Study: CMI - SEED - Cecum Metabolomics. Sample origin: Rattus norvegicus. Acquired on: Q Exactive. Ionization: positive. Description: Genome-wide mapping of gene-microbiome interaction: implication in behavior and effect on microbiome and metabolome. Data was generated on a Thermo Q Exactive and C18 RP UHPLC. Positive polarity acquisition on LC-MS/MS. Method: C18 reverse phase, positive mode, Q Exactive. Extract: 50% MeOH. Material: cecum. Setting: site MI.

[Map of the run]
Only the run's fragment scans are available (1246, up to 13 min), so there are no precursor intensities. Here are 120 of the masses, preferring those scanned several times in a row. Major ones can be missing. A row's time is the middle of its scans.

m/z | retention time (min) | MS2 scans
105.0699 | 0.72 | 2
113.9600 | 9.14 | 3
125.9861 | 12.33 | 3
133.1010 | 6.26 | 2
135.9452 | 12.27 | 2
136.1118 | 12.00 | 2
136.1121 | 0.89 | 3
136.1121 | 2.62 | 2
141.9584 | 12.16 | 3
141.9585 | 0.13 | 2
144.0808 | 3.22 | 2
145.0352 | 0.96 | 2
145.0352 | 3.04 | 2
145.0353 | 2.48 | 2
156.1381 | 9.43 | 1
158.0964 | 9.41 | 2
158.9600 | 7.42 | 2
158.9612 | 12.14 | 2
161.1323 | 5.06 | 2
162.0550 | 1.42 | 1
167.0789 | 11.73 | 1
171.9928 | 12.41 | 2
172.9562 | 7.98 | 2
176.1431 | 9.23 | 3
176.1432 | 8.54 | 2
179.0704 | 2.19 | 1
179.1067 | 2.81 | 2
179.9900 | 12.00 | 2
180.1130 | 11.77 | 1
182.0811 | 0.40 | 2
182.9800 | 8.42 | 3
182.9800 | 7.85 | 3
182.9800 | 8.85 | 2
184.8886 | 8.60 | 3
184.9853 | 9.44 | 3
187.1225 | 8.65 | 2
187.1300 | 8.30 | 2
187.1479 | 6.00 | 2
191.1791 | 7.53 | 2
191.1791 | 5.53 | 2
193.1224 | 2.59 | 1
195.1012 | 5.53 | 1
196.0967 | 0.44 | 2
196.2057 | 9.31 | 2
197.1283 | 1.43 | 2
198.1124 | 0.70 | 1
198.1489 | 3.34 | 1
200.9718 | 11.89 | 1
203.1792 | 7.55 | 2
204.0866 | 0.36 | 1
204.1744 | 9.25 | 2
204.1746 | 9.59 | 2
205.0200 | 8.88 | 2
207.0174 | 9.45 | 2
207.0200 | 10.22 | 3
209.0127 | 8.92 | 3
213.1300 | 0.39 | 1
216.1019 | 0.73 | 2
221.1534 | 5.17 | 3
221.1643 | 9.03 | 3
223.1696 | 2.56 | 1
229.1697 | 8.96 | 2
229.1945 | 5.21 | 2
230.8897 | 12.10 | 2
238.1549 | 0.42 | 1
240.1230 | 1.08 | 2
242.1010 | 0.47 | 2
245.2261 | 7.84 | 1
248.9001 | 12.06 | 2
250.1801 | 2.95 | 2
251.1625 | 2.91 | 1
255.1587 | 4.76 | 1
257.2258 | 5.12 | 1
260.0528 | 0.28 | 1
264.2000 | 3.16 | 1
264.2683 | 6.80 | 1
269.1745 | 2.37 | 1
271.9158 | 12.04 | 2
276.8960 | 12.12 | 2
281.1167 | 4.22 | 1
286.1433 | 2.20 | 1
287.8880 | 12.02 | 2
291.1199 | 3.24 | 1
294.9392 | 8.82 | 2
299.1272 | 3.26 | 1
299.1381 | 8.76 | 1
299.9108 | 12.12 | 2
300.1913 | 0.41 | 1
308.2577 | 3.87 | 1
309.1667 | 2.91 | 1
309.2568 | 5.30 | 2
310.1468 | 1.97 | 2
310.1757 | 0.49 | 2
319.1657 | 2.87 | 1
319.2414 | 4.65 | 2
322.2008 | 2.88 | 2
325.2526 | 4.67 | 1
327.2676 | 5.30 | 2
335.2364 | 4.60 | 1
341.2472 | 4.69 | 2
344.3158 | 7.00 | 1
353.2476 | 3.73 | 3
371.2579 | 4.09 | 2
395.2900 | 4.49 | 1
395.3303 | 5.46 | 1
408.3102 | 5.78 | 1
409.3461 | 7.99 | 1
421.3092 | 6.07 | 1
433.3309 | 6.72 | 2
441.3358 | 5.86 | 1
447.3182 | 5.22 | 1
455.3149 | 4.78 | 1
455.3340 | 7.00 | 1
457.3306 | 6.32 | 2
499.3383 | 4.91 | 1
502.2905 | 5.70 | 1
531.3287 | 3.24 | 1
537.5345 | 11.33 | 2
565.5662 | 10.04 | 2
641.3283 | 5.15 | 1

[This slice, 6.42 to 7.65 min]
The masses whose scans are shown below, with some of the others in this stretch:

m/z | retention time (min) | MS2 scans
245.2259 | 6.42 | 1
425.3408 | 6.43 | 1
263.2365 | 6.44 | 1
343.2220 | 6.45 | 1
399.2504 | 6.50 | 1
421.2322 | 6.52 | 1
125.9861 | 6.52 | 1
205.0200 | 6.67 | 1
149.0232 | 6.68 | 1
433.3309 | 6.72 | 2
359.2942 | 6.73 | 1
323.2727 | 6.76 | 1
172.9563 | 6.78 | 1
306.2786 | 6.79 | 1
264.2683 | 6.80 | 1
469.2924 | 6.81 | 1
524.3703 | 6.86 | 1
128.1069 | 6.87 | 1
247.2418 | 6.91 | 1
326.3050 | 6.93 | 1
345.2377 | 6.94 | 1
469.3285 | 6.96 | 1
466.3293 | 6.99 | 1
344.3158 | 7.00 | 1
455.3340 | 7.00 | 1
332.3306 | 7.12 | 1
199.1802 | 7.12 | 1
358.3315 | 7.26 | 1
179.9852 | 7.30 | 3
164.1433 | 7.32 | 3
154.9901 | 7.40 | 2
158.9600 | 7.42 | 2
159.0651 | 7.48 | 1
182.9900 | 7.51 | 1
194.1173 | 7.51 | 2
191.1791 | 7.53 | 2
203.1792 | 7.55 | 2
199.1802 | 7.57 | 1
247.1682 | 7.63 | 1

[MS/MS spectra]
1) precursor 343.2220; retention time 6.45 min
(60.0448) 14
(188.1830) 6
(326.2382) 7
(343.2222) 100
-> Best ion formula, uncertain: C17H31N2O5+.
Assigned peaks:
- 343.2222 C17H31N2O5+ precursor
- 60.0448 C2H6NO+

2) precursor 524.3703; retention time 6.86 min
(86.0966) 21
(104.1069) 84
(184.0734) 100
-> lysophosphatidylcholine; LPC 18:0; C26H54NO7P; [M+H]+.
Assigned peaks:
- 184.0734 C5H15NO4P+
- 104.1069 C5H14NO+
- 86.0966 C5H12N+

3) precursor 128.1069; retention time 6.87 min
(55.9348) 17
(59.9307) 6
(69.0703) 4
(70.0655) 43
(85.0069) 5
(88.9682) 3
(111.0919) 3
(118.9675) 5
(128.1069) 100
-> Ion formula C7H14NO+; adduct and structure open.
Assigned peaks:
- 128.1069 C7H14NO+ precursor
- 70.0655 C4H8N+ (loss of C3H6O)
- 69.0703 C5H9+ (loss of C2H5NO)

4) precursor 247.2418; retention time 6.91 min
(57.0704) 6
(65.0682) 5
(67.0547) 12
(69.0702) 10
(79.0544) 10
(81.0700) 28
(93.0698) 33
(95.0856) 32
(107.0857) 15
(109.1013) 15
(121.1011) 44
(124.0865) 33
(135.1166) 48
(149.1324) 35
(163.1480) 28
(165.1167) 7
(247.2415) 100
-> Ion formula C18H31+; adduct and structure open.
Assigned peaks:
- 247.2415 C18H31+ precursor
- 163.1480 C12H19+ (loss of C6H12)
- 149.1324 C11H17+ (loss of C7H14)
- 135.1166 C10H15+ (loss of C8H16)
- 121.1011 C9H13+ (loss of C9H18)
- 109.1013 C8H13+ (loss of C10H18)
- 107.0857 C8H11+ (loss of C10H20)
- 95.0856 C7H11+ (loss of C11H20)
- 93.0698 C7H9+ (loss of C11H22)
- 81.0700 C6H9+ (loss of C12H22)
- 79.0544 C6H7+ (loss of C12H24)
- 69.0702 C5H9+ (loss of C13H22)
- 67.0547 C5H7+ (loss of C13H24)
- 57.0704 C4H9+ (loss of C14H22)

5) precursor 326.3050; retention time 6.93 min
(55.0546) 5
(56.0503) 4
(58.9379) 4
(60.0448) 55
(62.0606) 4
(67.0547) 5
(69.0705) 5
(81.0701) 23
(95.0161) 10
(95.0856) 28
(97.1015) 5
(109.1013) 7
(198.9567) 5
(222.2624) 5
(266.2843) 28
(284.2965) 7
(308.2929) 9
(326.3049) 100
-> Ion formula C20H40NO2+; adduct and structure open.
Assigned peaks:
- 326.3049 C20H40NO2+ precursor
- 266.2843 C18H36N+ (loss of C2H4O2)
- 109.1013 C8H13+
- 97.1015 C7H13+
- 95.0856 C7H11+
- 81.0701 C6H9+
- 69.0705 C5H9+
- 67.0547 C5H7+
- 62.0606 C2H8NO+
- 60.0448 C2H6NO+
- 56.0503 C3H6N+
- 55.0546 C4H7+

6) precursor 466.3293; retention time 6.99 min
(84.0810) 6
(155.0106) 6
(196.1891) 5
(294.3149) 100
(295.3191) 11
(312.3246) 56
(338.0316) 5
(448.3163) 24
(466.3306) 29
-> C23H49NO6P+; most likely C23H48NO6P as [M+H]+. No structure assigned. Likely class: Glycerophospholipids.
Chance of each structure for C23H48NO6P [M+H]+:
- CCCCCCCCC=CCCCCCCCCNCCOP(=O)(O)OCC(O)CO (in silico): 0.09
- something else: 0.91
Assigned peaks:
- 466.3306 C23H49NO6P+ precursor
- 448.3163 C23H47NO5P+ (loss of H2O)
- 312.3246 C20H42NO+ (loss of C3H7O5P)
- 294.3149 C20H40N+ (loss of C3H9O6P)
- 155.0106 C3H8O5P+
- 84.0810 C5H10N+

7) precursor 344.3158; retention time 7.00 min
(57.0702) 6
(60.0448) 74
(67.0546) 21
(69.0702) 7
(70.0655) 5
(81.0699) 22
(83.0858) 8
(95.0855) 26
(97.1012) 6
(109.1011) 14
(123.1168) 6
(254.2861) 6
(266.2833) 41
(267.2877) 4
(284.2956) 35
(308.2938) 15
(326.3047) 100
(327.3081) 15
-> Lipid Cer 20:0;O2 (C20H41NO3, [M+H]+); chains and positions are not fixed.
Assigned peaks:
- 326.3047 C20H40NO2+ (loss of H2O)
- 308.2938 C20H38NO+ (loss of 2 H2O)
- 284.2956 C18H38NO+ (loss of C2H4O2)
- 266.2833 C18H36N+ (loss of C2H6O3)
- 123.1168 C9H15+
- 109.1011 C8H13+
- 97.1012 C7H13+
- 95.0855 C7H11+
- 83.0858 C6H11+
- 81.0699 C6H9+
- 70.0655 C4H8N+
- 69.0702 C5H9+
- 67.0546 C5H7+
- 60.0448 C2H6NO+
- 57.0702 C4H9+

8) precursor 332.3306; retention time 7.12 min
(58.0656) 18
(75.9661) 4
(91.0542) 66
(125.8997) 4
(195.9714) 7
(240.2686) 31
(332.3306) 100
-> [M]+ of C23H42N: Benzyl-dimethyl-tetradecylammonium, CCCCCCCCCCCCCC[N+](C)(C)Cc1ccccc1, or an isomer much like it. Likely class: Benzene and substituted derivatives.
Assigned peaks:
- 332.3306 C23H42N+ precursor
- 240.2686 C16H34N+ (loss of C7H8)
- 91.0542 C7H7+
- 58.0656 C3H8N+

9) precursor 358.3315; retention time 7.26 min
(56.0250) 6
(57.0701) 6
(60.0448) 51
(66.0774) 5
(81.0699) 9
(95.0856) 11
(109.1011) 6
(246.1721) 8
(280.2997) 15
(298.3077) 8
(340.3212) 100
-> Lipid Cer 21:0;O2 (C21H43NO3, [M+H]+); chains and positions are not fixed.
Assigned peaks:
- 340.3212 C21H42NO2+ (loss of H2O)
- 280.2997 C19H38N+ (loss of C2H6O3)
- 109.1011 C8H13+
- 95.0856 C7H11+
- 81.0699 C6H9+
- 60.0448 C2H6NO+
- 57.0701 C4H9+

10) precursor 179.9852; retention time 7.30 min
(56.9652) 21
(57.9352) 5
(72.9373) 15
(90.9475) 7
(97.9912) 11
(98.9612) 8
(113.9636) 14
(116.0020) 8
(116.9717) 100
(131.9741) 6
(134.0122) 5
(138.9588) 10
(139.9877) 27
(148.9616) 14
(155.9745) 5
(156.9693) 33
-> Reads as iron adduct ion (FeC5H6N3O+).

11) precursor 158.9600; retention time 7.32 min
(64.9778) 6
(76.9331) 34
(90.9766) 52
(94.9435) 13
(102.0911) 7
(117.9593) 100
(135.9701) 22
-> Reads as inorganic or metal-containing ion.

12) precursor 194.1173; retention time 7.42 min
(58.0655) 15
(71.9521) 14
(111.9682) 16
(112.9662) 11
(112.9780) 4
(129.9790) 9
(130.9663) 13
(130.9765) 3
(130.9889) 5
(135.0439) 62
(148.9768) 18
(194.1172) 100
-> C11H16NO2+; most likely C11H16NO2 as [M]+. No structure assigned.

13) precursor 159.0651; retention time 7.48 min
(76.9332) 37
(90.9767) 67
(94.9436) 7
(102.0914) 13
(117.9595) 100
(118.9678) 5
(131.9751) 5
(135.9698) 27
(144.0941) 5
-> Reads as inorganic or metal-containing ion.

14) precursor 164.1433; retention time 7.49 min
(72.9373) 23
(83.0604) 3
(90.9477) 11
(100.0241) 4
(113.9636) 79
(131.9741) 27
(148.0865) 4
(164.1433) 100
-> Reads as inorganic or metal-containing ion.

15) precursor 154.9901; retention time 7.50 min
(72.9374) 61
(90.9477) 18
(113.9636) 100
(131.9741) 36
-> Reads as inorganic or metal-containing ion.

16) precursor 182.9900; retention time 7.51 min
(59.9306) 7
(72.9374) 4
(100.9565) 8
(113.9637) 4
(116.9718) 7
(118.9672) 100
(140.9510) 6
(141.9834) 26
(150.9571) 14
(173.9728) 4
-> Reads as inorganic or metal-containing ion.

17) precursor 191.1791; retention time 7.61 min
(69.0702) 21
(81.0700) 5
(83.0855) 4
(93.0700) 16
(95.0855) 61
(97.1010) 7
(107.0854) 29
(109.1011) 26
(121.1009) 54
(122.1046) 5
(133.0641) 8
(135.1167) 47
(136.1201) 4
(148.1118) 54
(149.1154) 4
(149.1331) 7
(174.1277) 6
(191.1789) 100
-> Ion formula C14H23+; adduct and structure open.
Assigned peaks:
- 191.1789 C14H23+ precursor
- 149.1331 C11H17+ (loss of C3H6)
- 135.1167 C10H15+ (loss of C4H8)
- 121.1009 C9H13+ (loss of C5H10)
- 109.1011 C8H13+ (loss of C6H10)
- 107.0854 C8H11+ (loss of C6H12)
- 97.1010 C7H13+ (loss of C7H10)
- 95.0855 C7H11+ (loss of C7H12)
- 93.0700 C7H9+ (loss of C7H14)
- 83.0855 C6H11+ (loss of C8H12)
- 81.0700 C6H9+ (loss of C8H14)
- 69.0702 C5H9+ (loss of C9H14)

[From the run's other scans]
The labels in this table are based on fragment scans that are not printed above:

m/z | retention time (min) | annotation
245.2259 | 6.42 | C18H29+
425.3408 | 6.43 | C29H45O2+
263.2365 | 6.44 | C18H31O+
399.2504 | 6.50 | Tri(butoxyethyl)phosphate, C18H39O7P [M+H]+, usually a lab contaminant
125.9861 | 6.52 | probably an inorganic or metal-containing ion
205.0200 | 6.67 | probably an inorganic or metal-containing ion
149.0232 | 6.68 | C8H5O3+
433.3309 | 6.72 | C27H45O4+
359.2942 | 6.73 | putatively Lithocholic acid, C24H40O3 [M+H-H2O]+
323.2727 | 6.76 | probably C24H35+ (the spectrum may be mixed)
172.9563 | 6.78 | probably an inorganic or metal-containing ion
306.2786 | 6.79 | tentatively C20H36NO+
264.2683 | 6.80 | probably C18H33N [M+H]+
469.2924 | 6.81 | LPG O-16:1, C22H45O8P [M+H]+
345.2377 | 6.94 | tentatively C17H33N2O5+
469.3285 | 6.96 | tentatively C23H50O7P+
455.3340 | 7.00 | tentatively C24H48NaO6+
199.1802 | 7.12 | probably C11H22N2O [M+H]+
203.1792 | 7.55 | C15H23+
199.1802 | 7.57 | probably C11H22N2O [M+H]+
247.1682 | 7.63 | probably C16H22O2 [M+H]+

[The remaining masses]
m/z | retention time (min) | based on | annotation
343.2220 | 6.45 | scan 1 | tentatively C17H31N2O5+
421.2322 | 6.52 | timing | probably [M+Na]+ of the molecule that gives 399.2504 (Tri(butoxyethyl)phosphate), usually a lab contaminant
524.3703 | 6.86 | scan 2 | LPC 18:0, C26H54NO7P [M+H]+
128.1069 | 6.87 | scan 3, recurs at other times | C7H14NO+ (perhaps background, or a peak's tail)
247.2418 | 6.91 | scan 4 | C18H31+
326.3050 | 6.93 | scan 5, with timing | probably [M+H-H2O]+ of the molecule that gives 344.3158 (Cer 20:0;O2)
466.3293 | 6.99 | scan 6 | probably C23H48NO6P [M+H]+
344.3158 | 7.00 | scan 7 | Cer 20:0;O2, C20H41NO3 [M+H]+
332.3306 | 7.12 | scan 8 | Benzyl-dimethyl-tetradecylammonium or an isomer, C23H42N [M]+, usually a lab contaminant
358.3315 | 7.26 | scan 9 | Cer 21:0;O2, C21H43NO3 [M+H]+
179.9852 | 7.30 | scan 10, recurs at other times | probably an iron adduct ion (perhaps background, or a peak's tail)
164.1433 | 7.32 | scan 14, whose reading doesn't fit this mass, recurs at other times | unlabelled (perhaps background, or a peak's tail)
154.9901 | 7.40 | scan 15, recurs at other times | probably an inorganic or metal-containing ion (perhaps background, or a peak's tail)
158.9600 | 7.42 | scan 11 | probably an inorganic or metal-containing ion
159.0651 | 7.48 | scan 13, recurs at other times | probably an inorganic or metal-containing ion (perhaps background, or a peak's tail)
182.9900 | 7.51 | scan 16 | probably an inorganic or metal-containing ion
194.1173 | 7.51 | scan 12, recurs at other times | probably C11H16NO2 [M]+ (perhaps background, or a peak's tail)
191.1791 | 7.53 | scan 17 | C14H23+

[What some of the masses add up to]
- At 6.50 min, 2 masses probably come from one molecule, Tri(butoxyethyl)phosphate (C18H39O7P), usually a lab contaminant: 399.2504 [M+H]+ and 421.2322 [M+Na]+.
- At 7.00 min, 2 masses probably come from one molecule, Cer 20:0;O2 (C20H41NO3): 344.3158 [M+H]+ and 326.3050 [M+H-H2O]+.